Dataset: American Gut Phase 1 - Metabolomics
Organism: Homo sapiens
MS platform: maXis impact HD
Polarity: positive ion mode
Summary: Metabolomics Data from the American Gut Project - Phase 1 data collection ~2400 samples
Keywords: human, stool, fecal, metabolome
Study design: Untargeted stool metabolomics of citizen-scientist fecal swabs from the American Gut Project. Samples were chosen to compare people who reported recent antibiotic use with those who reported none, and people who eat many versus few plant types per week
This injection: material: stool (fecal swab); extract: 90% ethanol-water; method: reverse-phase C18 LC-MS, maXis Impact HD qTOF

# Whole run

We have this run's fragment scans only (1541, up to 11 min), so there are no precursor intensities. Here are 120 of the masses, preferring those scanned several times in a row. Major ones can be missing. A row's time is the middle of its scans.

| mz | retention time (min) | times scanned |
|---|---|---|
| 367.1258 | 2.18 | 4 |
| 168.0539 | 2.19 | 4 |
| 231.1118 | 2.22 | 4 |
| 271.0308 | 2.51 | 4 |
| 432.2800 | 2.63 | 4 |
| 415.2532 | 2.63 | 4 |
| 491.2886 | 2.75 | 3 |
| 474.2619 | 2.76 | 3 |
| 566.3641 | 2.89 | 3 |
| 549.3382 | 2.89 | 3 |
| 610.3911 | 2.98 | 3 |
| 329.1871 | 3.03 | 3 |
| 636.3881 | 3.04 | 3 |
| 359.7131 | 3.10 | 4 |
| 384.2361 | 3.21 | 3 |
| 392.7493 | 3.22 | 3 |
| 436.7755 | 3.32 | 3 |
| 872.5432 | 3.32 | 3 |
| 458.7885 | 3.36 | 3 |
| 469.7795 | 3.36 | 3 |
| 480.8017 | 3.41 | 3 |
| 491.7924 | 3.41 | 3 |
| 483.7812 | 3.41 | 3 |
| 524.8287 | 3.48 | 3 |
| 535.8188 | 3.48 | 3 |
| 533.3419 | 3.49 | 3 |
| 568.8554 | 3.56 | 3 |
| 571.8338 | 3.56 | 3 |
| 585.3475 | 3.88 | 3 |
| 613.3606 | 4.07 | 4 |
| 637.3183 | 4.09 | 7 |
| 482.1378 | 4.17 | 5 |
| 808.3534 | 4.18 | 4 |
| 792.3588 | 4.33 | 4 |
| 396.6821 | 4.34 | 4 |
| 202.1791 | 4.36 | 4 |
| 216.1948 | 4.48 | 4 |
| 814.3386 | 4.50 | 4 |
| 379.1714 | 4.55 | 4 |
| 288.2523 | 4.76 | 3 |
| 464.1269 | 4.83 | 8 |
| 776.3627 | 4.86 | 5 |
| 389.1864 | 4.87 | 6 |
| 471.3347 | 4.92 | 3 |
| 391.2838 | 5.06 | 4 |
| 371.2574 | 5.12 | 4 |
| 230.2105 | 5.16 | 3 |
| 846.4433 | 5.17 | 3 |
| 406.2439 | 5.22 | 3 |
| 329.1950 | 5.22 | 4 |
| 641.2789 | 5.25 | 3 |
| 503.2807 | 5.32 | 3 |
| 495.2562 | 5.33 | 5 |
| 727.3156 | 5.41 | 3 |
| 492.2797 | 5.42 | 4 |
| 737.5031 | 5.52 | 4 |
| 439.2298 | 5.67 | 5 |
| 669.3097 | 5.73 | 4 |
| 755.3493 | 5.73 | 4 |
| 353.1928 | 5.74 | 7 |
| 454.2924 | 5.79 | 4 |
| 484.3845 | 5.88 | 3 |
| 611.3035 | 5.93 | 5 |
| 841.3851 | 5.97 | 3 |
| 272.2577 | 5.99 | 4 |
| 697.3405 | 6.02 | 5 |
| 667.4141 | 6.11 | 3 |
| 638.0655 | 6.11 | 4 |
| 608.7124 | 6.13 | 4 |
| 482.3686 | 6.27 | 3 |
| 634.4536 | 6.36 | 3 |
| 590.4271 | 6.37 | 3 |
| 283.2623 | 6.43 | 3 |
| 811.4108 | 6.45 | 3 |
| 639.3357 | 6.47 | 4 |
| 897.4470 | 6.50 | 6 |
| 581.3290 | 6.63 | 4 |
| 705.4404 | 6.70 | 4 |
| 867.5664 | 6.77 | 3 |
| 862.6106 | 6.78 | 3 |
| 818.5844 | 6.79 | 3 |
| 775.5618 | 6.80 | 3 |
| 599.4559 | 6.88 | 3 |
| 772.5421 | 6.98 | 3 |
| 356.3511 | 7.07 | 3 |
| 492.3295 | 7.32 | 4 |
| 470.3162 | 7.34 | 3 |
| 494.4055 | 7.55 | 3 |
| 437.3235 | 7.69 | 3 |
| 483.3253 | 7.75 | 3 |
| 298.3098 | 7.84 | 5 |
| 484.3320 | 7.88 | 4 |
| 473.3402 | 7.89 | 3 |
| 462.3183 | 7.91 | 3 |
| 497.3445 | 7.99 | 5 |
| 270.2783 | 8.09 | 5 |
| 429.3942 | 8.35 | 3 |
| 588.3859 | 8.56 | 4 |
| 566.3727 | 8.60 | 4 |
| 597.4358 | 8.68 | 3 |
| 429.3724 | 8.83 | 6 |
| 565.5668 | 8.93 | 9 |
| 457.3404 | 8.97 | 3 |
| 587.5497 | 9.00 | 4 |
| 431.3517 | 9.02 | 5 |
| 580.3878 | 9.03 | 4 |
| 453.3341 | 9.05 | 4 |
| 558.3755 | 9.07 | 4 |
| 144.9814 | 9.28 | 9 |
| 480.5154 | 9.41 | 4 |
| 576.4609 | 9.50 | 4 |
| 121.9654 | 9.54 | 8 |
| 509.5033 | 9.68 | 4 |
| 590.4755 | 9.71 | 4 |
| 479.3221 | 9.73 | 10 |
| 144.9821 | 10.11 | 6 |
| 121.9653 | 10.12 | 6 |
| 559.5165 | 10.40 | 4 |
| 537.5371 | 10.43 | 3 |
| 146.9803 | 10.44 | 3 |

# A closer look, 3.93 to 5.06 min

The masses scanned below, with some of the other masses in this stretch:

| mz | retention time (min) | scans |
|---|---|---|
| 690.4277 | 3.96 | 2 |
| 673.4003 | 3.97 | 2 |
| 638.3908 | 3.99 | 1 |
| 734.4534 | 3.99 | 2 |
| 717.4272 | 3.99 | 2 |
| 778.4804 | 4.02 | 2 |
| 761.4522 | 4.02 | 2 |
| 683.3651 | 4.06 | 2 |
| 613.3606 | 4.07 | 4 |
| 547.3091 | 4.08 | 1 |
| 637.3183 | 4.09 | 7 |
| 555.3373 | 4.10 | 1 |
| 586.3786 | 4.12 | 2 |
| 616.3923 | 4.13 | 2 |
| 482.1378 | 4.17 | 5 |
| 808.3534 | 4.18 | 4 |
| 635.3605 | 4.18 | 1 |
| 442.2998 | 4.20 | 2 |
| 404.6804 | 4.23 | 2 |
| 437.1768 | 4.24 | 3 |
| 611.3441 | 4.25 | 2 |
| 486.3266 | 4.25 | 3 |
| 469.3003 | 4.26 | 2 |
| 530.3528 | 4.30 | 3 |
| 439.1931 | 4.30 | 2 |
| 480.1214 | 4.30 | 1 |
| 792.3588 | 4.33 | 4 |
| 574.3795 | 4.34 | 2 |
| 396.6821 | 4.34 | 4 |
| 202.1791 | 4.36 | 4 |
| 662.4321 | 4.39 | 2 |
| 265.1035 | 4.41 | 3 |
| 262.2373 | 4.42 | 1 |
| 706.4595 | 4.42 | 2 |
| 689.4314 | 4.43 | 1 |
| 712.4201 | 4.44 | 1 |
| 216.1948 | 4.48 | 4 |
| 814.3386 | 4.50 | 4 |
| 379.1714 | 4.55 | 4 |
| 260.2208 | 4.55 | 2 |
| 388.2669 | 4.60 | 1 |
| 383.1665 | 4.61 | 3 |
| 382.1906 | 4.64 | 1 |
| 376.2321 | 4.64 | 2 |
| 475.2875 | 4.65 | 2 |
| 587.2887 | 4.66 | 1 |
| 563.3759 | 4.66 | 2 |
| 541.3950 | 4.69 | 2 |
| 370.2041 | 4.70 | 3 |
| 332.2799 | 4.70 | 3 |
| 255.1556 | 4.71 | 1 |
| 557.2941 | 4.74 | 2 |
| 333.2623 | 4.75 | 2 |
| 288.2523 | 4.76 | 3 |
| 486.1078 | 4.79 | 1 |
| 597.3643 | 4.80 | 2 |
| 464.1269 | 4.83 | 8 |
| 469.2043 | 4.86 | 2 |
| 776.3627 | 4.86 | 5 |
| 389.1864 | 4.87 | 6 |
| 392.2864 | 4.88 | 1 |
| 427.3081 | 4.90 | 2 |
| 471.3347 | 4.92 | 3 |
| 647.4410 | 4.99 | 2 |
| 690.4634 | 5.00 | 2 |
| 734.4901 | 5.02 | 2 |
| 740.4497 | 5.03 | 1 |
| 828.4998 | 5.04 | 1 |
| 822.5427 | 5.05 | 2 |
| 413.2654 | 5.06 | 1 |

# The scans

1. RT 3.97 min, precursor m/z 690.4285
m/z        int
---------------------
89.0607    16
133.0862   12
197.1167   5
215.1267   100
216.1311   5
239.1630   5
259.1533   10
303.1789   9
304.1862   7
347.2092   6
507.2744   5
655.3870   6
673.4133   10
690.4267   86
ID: Likely formula C31H60O15 ([M+NH4]+, ion C31H64NO15+). This scan alone may not settle the call. Estimated probability 0.88.
Candidates for C31H60O15 [M+NH4]+, with the chance of each:
O=C(O)CCCCCCCC(=O)OCCOCCOCCOCCOCCOCCOCCOCCOCCOCCOCCO (in silico) 0.16
none of these 0.84
Annotated peaks:
m/z 133.0862 C6H13O3+
m/z 197.1167 C11H17O3+
m/z 215.1267 C11H19O4+
m/z 239.1630 C14H23O3+
m/z 259.1533 C13H23O5+
m/z 303.1789 C15H27O6+
m/z 655.3870 C31H59O14+ (loss of H2O + NH3)
m/z 690.4267 precursor

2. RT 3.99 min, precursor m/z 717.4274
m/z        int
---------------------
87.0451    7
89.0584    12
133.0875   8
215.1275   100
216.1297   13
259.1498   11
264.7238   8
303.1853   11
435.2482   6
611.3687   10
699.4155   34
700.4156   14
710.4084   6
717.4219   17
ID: Likely formula C33H64O16 ([M+H]+, ion C33H65O16+). This scan alone may not settle the call. Estimated probability 0.91.
Candidates for C33H64O16 [M+H]+, with the chance of each:
O=C(O)CCCCCCCC(=O)OCCOCCOCCOCCOCCOCCOCCOCCOCCOCCOCCOCCO (in silico) 0.19
none of these 0.81
Annotated peaks:
m/z 215.1275 C11H19O4+
m/z 699.4155 C33H63O15+ (loss of H2O)
m/z 717.4219 precursor

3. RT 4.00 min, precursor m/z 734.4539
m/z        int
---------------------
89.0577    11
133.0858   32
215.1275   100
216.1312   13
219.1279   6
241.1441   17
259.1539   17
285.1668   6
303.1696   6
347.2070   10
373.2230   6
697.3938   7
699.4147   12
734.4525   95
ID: Elutes with scan 2, and the two masses fit one molecule, C33H64O16, as [M+H]+ there and [M+NH4]+ here. So this ion is probably C33H68NO16+.
Candidates for C33H64O16 [M+NH4]+, with the chance of each:
O=C(O)CCCCCCCC(=O)OCCOCCOCCOCCOCCOCCOCCOCCOCCOCCOCCOCCO (in silico) 0.16
none of these 0.84
Annotated peaks:
m/z 133.0858 C6H13O3+
m/z 215.1275 C11H19O4+
m/z 241.1441 C13H21O4+
m/z 259.1539 C13H23O5+
m/z 347.2070 C17H31O7+
m/z 373.2230 C19H33O7+
m/z 699.4147 C33H63O15+ (loss of H2O + NH3)
m/z 734.4525 precursor

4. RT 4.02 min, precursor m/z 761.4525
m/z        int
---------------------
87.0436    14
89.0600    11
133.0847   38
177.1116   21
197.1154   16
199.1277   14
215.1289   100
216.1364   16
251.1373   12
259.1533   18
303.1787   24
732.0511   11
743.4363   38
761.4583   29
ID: Likely formula C35H68O17 ([M+H]+, ion C35H69O17+). This scan alone may not settle the call. Estimated probability 0.86.
Candidates for C35H68O17 [M+H]+, with the chance of each:
O=C(O)CCCCCCCC(=O)OCCOCCOCCOCCOCCOCCOCCOCCOCCOCCOCCOCCOCCO (in silico) 0.15
none of these 0.85
Annotated peaks:
m/z 87.0436 C4H7O2+
m/z 89.0600 C4H9O2+
m/z 133.0847 C6H13O3+
m/z 259.1533 C13H23O5+
m/z 303.1787 C15H27O6+
m/z 743.4363 C35H67O16+ (loss of H2O)
m/z 761.4583 precursor

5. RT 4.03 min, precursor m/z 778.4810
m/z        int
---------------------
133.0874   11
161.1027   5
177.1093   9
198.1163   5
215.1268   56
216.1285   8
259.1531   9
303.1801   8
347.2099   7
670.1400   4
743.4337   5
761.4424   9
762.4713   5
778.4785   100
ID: Elutes with scan 4, and together they fit one molecule, C35H68O17, as [M+H]+ there and [M+NH4]+ here. So this ion is probably C35H72NO17+.
Candidates for C35H68O17 [M+NH4]+, with the chance of each:
O=C(O)CCCCCCCC(=O)OCCOCCOCCOCCOCCOCCOCCOCCOCCOCCOCCOCCOCCO (in silico) 0.17
none of these 0.83
Annotated peaks:
m/z 215.1268 C11H19O4+
m/z 259.1531 C13H23O5+
m/z 303.1801 C15H27O6+
m/z 347.2099 C20H29NO4+•
m/z 778.4785 precursor

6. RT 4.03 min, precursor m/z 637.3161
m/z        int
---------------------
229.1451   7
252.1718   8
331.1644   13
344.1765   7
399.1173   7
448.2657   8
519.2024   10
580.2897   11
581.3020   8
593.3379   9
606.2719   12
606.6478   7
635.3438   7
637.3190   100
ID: Ion formula probably C33H45N6O5S+. Estimated probability 0.58.
Candidates for C33H44N6O5S [M+H]+, with the chance of each:
CNC(=O)NC(CCN1CCOCC1)C(=O)NC(CCC(Cc1ccccc1)NC(=O)OCc1cncs1)Cc1ccccc1 0.19
none of these 0.81
Annotated peaks:
m/z 229.1451 C13H17N4+
m/z 448.2657 C29H38NOS+
m/z 519.2024 C28H31N4O4S+
m/z 606.2719 C32H40N5O5S+ (loss of CH5N)
m/z 637.3190 precursor

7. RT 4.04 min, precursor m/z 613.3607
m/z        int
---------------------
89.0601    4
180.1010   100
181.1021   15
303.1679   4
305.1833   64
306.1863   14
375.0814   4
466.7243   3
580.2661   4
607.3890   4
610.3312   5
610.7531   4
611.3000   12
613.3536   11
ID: Ion formula probably C33H49N4O7+. Estimated probability 0.70.
Annotated peaks:
m/z 180.1010 C10H14NO2+
m/z 303.1679 C17H23N2O3+
m/z 613.3536 precursor

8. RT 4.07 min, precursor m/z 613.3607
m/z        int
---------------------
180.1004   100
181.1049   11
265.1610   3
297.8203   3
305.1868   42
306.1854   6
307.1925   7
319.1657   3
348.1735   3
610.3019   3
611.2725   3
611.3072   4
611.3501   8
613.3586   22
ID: Ion formula probably C33H49N4O7+. Estimated probability 0.70.
Annotated peaks:
m/z 180.1004 C8H12N4O+•
m/z 305.1868 C17H25N2O3+
m/z 306.1854 C21H24NO+
m/z 613.3586 precursor

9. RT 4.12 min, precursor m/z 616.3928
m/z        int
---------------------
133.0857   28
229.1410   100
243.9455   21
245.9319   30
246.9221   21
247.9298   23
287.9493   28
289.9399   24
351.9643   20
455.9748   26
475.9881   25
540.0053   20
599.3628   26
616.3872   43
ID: Ion formula probably C28H58NO13+. This scan alone may not settle the call. Some main peaks are unassigned, so the spectrum may be mixed.

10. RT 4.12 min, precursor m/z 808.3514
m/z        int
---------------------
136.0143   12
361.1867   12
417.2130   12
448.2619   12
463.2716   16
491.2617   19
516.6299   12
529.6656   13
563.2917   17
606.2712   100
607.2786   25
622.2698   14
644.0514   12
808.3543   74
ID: Likely formula C40H53N7O7S2 ([M+H]+, ion C40H54N7O7S2+). Estimated probability 0.83.
Candidates for C40H53N7O7S2 [M+H]+, with the chance of each:
CN(Cc1csc(C(C)(O)CO)n1)C(=O)NC(CCN1CCOCC1)C(=O)NC(CCC(Cc1ccccc1)NC(=O)OCc1cncs1)Cc1ccccc1 (in silico) 0.11
none of these 0.89

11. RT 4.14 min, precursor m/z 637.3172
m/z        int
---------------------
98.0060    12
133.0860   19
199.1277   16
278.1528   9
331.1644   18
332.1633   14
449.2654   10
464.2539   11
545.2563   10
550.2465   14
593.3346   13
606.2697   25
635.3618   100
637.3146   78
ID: Ion formula probably C33H45N6O5S+.

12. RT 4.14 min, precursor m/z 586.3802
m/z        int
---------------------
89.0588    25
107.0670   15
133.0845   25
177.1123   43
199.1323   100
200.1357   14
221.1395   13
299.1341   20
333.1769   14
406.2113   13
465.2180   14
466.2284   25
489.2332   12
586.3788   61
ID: Likely formula C27H52O12 ([M+NH4]+, ion C27H56NO12+). This scan alone may not settle the call. Estimated probability 0.73.
Annotated peaks:
m/z 89.0588 C4H9O2+
m/z 199.1323 C11H19O3+
m/z 221.1395 C13H19NO2+•
m/z 299.1341 C11H23O9+
m/z 586.3788 precursor

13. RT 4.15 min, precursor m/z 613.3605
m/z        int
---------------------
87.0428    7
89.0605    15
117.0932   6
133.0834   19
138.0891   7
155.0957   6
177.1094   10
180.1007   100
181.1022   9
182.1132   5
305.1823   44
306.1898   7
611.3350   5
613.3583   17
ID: Ion formula probably C33H49N4O7+. This scan alone may not settle the call. Estimated probability 0.82.
Annotated peaks:
m/z 180.1007 C10H14NO2+
m/z 182.1132 C5H16N3O4+
m/z 305.1823 C12H25N4O5+
m/z 306.1898 C14H28NO6+
m/z 613.3583 precursor

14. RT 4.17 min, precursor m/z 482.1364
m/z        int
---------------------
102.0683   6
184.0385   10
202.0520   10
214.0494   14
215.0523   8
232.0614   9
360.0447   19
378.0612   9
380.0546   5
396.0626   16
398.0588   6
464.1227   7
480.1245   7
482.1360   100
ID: Formula only (level 4): ion C22H18F2N7O4+; adduct uncertain.
Annotated peaks:
m/z 378.0612 C18H9FN5O4+
m/z 396.0626 C17H8F2N7O3+ (loss of C5H10O)
m/z 482.1360 precursor

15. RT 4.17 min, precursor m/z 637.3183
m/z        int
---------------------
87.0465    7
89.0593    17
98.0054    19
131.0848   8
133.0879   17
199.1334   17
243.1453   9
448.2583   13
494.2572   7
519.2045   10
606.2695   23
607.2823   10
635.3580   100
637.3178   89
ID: Ion formula probably C28H54KO13+. This ion alone may not settle the call.

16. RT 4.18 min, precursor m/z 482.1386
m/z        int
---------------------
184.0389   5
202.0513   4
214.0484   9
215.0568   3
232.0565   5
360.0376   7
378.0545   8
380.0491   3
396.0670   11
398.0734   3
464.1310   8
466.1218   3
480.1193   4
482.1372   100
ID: Formula candidates: C20H24N3O11+ 0.16.

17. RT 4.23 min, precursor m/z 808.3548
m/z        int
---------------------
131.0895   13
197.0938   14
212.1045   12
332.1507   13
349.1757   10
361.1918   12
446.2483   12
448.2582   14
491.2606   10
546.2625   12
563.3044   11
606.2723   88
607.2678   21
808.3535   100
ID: Likely formula C40H53N7O7S2 ([M+H]+, ion C40H54N7O7S2+). This scan alone may not settle the call. Estimated probability 0.72.
Annotated peaks:
m/z 131.0895 C7H15S+
m/z 808.3535 precursor

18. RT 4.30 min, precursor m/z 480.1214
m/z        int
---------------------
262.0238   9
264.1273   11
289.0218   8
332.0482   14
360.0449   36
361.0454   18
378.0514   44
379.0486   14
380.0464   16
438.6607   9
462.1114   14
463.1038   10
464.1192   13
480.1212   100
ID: Ion formula probably C23H24ClFNO7+. Estimated probability 0.53.
Candidates for C23H23ClFNO7 [M+H]+, with the chance of each:
COc1cc2c(cc1C(O)c1cccc(Cl)c1F)c(=O)c(C(=O)O)cn2C(CO)C(C)CO 0.08
COc1cc2c(cc1Cc1ccc(O)c(Cl)c1F)c(=O)c(C(=O)O)cn2C(O)(CO)C(C)C (in silico) 0.05
COc1cc2c(cc1Cc1ccc(O)c(Cl)c1F)c(=O)c(C(=O)O)cn2C(CO)C(C)CO (in silico) 0.03
none of these 0.84
Annotated peaks:
m/z 289.0218 C13H7NO7+•
m/z 360.0449 C18H12ClFNO4+
m/z 361.0454 C18H14ClO6+
m/z 380.0464 C21H12ClFNO3+
m/z 462.1114 C23H22ClFNO6+ (loss of H2O)
m/z 480.1212 precursor

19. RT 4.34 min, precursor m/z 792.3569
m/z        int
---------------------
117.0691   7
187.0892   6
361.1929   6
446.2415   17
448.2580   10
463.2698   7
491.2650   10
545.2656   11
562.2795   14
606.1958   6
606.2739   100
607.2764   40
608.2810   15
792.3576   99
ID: Tentatively CN(Cc1csc(C(C)(C)O)n1)C(=O)NC(CCN1CCOCC1)C(=O)NC(CCC(Cc1ccccc1)NC(=O)OCc1cncs1)Cc1ccccc1 (C40H53N7O6S2, [M+H]+). Estimated probability 0.59. Class: Carboxylic acids and derivatives.
Candidates for C40H53N7O6S2 [M+H]+, with the chance of each:
CN(Cc1csc(C(C)(C)O)n1)C(=O)NC(CCN1CCOCC1)C(=O)NC(CCC(Cc1ccccc1)NC(=O)OCc1cncs1)Cc1ccccc1 0.59
CC(CO)c1nc(CN(C)C(=O)NC(CCN2CCOCC2)C(=O)NC(CCC(Cc2ccccc2)NC(=O)OCc2cncs2)Cc2ccccc2)cs1 (in silico) 0.04
none of these 0.37
Annotated peaks:
m/z 117.0691 C9H9+
m/z 187.0892 C8H15N2OS+
m/z 792.3576 precursor

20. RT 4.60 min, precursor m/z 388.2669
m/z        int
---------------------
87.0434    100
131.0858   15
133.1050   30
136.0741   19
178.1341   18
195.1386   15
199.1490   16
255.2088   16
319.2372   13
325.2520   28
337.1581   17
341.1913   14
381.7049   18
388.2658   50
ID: Low-mass fragments fit 131.0858 C10H11+, 87.0434 C4H7O2+.

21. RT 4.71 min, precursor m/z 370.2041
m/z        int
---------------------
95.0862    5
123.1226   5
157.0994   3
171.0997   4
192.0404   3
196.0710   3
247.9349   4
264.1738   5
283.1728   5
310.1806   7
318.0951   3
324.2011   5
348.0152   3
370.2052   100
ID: Ion formula probably C19H32NO4S+. This scan alone may not settle the call.

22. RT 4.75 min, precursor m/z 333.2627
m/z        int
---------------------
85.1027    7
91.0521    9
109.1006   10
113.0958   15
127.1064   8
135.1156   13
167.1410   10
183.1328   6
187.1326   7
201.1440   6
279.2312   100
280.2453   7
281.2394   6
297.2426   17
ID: Likely formula C18H36O5 ([M+H]+, ion C18H37O5+). Estimated probability 0.84.
Candidates for C18H36O5 [M+H]+, with the chance of each:
Isophloionolic acid, O=C(O)CCCCCCCC(O)C(O)CCCCCCCCO 0.18
9,10,13-trihydroxystearic acid, CCCCCC(O)CCC(O)C(O)CCCCCCCC(=O)O 0.10
9,10,12-trihydroxyoctadecanoic acid, CCCCCCC(O)CC(O)C(O)CCCCCCCC(=O)O 0.08
9,11,12-trihydroxyoctadecanoic acid, CCCCCCC(O)C(O)CC(O)CCCCCCCC(=O)O 0.03
none of these 0.61
Annotated peaks:
m/z 109.1006 C8H13+
m/z 113.0958 C7H13O+
m/z 135.1156 C10H15+
m/z 187.1326 C10H19O3+
m/z 279.2312 C18H31O2+ (loss of 3 H2O)
m/z 297.2426 C18H33O3+ (loss of 2 H2O)

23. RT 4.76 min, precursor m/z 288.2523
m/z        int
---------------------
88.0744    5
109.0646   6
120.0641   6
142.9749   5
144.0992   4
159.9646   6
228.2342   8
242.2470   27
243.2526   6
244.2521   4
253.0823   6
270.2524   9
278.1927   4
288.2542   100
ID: Likely formula C16H33NO3 ([M+H]+, ion C16H34NO3+).

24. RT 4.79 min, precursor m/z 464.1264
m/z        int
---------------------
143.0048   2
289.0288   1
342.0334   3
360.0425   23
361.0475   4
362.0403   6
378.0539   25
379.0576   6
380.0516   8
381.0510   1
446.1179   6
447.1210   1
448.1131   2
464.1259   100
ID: Likely formula C23H23ClFNO6 ([M+H]+, ion C23H24ClFNO6+). Estimated probability 0.94. Class: Quinolines and derivatives.
Candidates for C23H23ClFNO6 [M+H]+, with the chance of each:
COc1cc2c(cc1C(O)c1cccc(Cl)c1F)c(=O)c(C(=O)O)cn2C(CO)C(C)C 0.30
COc1cc2c(cc1Cc1ccc(O)c(Cl)c1F)c(=O)c(C(=O)O)cn2C(CO)C(C)C 0.22
COc1cc2c(cc1Cc1cccc(Cl)c1F)c(O)c(C(=O)O)c(=O)n2C(CO)C(C)C 0.04
none of these 0.44
Annotated peaks:
m/z 143.0048 C7H5ClF+
m/z 360.0425 C18H12ClFNO4+
m/z 362.0403 C17H13ClNO6+
m/z 378.0539 C18H14ClFNO5+ (loss of C5H10O)
m/z 381.0510 C18H15ClFO6+ (loss of C5H9N)
m/z 446.1179 C23H22ClFNO5+ (loss of H2O)
m/z 464.1259 precursor

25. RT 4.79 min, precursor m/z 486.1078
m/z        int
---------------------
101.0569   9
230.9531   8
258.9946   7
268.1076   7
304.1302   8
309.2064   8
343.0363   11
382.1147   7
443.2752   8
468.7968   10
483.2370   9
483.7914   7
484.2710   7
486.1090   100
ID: Appears at about the same time as scan 24, and together they fit one molecule, C23H23ClFNO6, as [M+H]+ there and [M+Na]+ here. The ion is then C23H23ClFNNaO6+.

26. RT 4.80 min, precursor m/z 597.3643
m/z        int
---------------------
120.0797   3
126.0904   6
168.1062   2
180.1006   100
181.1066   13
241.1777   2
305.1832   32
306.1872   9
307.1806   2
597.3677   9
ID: [M+H]+ of C33H48N4O6, probably Stercobilinogen, CCC1C(=O)NC(Cc2[nH]c(Cc3[nH]c(CC4NC(=O)C(C)C4CC)c(C)c3CCC(=O)O)c(CCC(=O)O)c2C)C1C. Estimated probability 0.70. Class: Tetrapyrroles and derivatives.
Candidates for C33H48N4O6 [M+H]+, with the chance of each:
Stercobilinogen, CCC1C(=O)NC(Cc2[nH]c(Cc3[nH]c(CC4NC(=O)C(C)C4CC)c(C)c3CCC(=O)O)c(CCC(=O)O)c2C)C1C 0.70
none of these 0.30
Annotated peaks:
m/z 126.0904 C7H12NO+
m/z 597.3677 precursor

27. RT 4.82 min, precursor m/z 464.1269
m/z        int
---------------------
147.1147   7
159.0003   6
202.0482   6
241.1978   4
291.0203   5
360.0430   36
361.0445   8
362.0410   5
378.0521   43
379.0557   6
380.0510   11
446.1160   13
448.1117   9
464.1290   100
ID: Likely formula C23H23ClFNO6 ([M+H]+, ion C23H24ClFNO6+). Estimated probability 0.84.
Annotated peaks:
m/z 202.0482 C5H13ClNO5+
m/z 291.0203 C15H9ClFO3+
m/z 360.0430 C18H12ClFNO4+
m/z 362.0410 C17H13ClNO6+
m/z 378.0521 C18H14ClFNO5+ (loss of C5H10O)
m/z 446.1160 C23H22ClFNO5+ (loss of H2O)
m/z 464.1290 precursor

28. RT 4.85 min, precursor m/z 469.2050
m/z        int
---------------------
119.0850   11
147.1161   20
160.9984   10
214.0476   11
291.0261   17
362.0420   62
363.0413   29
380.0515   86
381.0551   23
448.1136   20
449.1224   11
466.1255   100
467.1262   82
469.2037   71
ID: Ion formula probably C21H34NaO10+. This scan alone may not settle the call. Some main peaks are unassigned, so the spectrum may be mixed.

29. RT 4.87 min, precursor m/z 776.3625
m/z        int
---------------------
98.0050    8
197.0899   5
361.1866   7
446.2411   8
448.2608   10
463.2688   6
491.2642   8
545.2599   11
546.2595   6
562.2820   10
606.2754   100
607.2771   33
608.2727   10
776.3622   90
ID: Best structure, with high confidence: Cobicistat, CC(C)c1nc(CN(C)C(=O)NC(CCN2CCOCC2)C(=O)NC(CCC(Cc2ccccc2)NC(=O)OCc2cncs2)Cc2ccccc2)cs1 (C40H53N7O5S2, [M+H]+). Estimated probability 0.92. Class: Carboxylic acids and derivatives.
Candidates for C40H53N7O5S2 [M+H]+, with the chance of each:
Cobicistat, CC(C)c1nc(CN(C)C(=O)NC(CCN2CCOCC2)C(=O)NC(CCC(Cc2ccccc2)NC(=O)OCc2cncs2)Cc2ccccc2)cs1 0.92
none of these 0.08
Annotated peaks:
m/z 98.0050 C4H4NS+ (*Cc1cncs1)
m/z 776.3622 precursor

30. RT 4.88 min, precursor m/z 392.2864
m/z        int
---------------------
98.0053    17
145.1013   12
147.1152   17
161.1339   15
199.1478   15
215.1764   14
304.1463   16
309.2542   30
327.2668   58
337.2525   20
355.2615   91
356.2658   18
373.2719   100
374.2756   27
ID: Ion formula C24H39O4+; adduct and structure open. Estimated probability 0.94. Class: Steroids and steroid derivatives. The selected precursor is its M+1 isotope peak.

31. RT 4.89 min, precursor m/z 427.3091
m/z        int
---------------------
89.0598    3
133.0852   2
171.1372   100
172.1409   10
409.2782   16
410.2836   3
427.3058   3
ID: Formula candidates: C22H43N4O2S+ 0.21.

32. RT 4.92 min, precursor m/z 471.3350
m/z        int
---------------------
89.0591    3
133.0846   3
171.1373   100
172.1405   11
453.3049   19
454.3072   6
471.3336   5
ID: Formula candidates: C27H43N4O3+ 0.13.

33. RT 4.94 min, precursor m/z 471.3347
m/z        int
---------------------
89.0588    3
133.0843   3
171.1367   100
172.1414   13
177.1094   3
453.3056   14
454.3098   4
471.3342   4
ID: Formula candidates: C27H43N4O3+ 0.13.

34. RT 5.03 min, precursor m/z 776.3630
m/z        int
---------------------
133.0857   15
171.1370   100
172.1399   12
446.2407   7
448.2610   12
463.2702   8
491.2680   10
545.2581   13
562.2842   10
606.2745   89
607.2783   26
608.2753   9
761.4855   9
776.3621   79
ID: [M+H]+ of C40H53N7O5S2, probably Cobicistat, CC(C)c1nc(CN(C)C(=O)NC(CCN2CCOCC2)C(=O)NC(CCC(Cc2ccccc2)NC(=O)OCc2cncs2)Cc2ccccc2)cs1. Estimated probability 0.87. Class: Carboxylic acids and derivatives.
Candidates for C40H53N7O5S2 [M+H]+, with the chance of each:
Cobicistat, CC(C)c1nc(CN(C)C(=O)NC(CCN2CCOCC2)C(=O)NC(CCC(Cc2ccccc2)NC(=O)OCc2cncs2)Cc2ccccc2)cs1 0.87
none of these 0.13
Annotated peaks:
m/z 171.1370 C10H19O2+
m/z 776.3621 precursor

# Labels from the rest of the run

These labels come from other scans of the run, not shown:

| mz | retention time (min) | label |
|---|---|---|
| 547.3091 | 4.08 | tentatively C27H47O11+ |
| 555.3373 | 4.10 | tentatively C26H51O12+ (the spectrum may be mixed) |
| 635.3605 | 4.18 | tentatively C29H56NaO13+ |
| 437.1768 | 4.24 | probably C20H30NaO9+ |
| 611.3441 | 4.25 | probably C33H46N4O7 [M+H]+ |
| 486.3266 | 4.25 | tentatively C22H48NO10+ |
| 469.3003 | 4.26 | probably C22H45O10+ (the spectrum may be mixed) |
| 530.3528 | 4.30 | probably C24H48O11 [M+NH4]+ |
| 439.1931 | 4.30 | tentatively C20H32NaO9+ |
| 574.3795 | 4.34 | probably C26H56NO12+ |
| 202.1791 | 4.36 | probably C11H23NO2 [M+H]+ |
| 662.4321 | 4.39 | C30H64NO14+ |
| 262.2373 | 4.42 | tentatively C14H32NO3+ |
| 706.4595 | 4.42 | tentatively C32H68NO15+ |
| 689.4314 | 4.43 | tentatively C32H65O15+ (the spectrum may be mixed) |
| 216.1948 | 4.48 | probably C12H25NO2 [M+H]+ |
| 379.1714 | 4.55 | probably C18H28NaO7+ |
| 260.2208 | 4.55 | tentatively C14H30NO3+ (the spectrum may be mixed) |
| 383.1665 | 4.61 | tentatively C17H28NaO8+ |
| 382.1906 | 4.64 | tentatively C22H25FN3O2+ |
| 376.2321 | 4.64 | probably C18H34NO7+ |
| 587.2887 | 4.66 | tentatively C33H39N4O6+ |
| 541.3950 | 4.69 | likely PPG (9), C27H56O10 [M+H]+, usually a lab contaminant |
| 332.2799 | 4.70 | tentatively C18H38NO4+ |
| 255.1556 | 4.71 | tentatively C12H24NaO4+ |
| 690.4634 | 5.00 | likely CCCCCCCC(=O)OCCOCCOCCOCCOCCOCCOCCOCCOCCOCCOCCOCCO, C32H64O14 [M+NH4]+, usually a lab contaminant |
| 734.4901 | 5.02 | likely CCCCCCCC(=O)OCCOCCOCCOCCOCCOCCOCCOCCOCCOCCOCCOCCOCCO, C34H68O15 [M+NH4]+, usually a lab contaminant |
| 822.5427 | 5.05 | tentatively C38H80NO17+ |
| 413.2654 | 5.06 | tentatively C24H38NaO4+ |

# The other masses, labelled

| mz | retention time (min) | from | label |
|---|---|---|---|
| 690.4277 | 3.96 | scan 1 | probably C31H60O15 [M+NH4]+ |
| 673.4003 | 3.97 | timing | probably [M+H]+ of the molecule that gives 690.4277 (C31H60O15) |
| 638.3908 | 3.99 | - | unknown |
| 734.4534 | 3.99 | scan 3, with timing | probably [M+NH4]+ of the molecule that gives 717.4272 (C33H64O16), in a PEG-type series, so probably a contaminant |
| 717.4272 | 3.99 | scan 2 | probably C33H64O16 [M+H]+, in a PEG-type series, so probably a contaminant |
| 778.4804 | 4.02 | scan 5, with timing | probably [M+NH4]+ of the molecule that gives 761.4522 (C35H68O17), in a PEG-type series, so probably a contaminant |
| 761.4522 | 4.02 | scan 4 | probably C35H68O17 [M+H]+, in a PEG-type series, so probably a contaminant |
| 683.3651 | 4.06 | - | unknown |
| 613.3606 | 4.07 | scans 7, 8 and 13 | tentatively C33H49N4O7+ |
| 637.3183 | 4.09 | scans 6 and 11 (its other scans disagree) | tentatively C33H45N6O5S+ |
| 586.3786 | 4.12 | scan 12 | probably C27H52O12 [M+NH4]+ |
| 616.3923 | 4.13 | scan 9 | tentatively C28H58NO13+ (the spectrum may be mixed) |
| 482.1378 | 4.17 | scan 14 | C22H18F2N7O4+ |
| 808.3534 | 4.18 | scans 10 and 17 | probably C40H53N7O7S2 [M+H]+ |
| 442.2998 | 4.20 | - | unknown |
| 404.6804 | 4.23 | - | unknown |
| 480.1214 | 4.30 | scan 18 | tentatively C23H24ClFNO7+ |
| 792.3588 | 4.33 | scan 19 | tentatively CN(Cc1csc(C(C)(C)O)n1)C(=O)NC(CCN1CCOCC1)C(=O)NC(CCC(Cc1ccccc1)NC(=O)OCc1cncs1)Cc1ccccc1, C40H53N7O6S2 [M+H]+ |
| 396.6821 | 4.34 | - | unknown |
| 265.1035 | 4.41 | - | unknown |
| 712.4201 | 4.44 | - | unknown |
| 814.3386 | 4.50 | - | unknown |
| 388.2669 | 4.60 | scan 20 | unknown |
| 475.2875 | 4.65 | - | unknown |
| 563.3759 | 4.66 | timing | probably [M+Na]+ of the molecule that gives 541.3950 (likely PPG (9)), usually a lab contaminant |
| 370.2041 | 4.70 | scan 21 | tentatively C19H32NO4S+ |
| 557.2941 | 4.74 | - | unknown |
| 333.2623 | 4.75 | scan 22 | probably C18H36O5 [M+H]+ |
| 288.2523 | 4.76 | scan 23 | probably C16H33NO3 [M+H]+ |
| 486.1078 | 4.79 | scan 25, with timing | probably [M+Na]+ of the molecule that gives 464.1269 (C23H23ClFNO6) |
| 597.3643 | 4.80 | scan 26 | likely Stercobilinogen, C33H48N4O6 [M+H]+ |
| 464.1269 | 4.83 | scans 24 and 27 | probably C23H23ClFNO6 [M+H]+ |
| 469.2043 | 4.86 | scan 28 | tentatively C21H34NaO10+ (the spectrum may be mixed) |
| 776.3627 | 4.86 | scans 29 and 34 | Cobicistat, C40H53N7O5S2 [M+H]+ |
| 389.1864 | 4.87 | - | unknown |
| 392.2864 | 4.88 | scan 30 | perhaps an isotope peak of C24H39O4+ |
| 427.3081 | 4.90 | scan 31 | unknown |
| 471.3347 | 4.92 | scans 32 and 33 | unknown |
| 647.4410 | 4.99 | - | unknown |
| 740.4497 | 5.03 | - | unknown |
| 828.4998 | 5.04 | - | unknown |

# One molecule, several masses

- At 3.96 min, 2 masses probably come from one molecule, C31H60O15: 690.4277 [M+NH4]+ and 673.4003 [M+H]+.
- At 3.99 min, 2 masses probably come from one molecule, C33H64O16, in a PEG-type series, so probably a contaminant: 717.4272 [M+H]+ and 734.4534 [M+NH4]+.
- At 4.02 min, 2 masses probably come from one molecule, C35H68O17, in a PEG-type series, so probably a contaminant: 761.4522 [M+H]+ and 778.4804 [M+NH4]+.
- At 4.69 min, 2 masses probably come from one molecule, likely PPG (9) (C27H56O10), usually a lab contaminant: 541.3950 [M+H]+ and 563.3759 [M+Na]+.
- At 4.83 min, 2 masses probably come from one molecule, C23H23ClFNO6: 464.1269 [M+H]+ and 486.1078 [M+Na]+.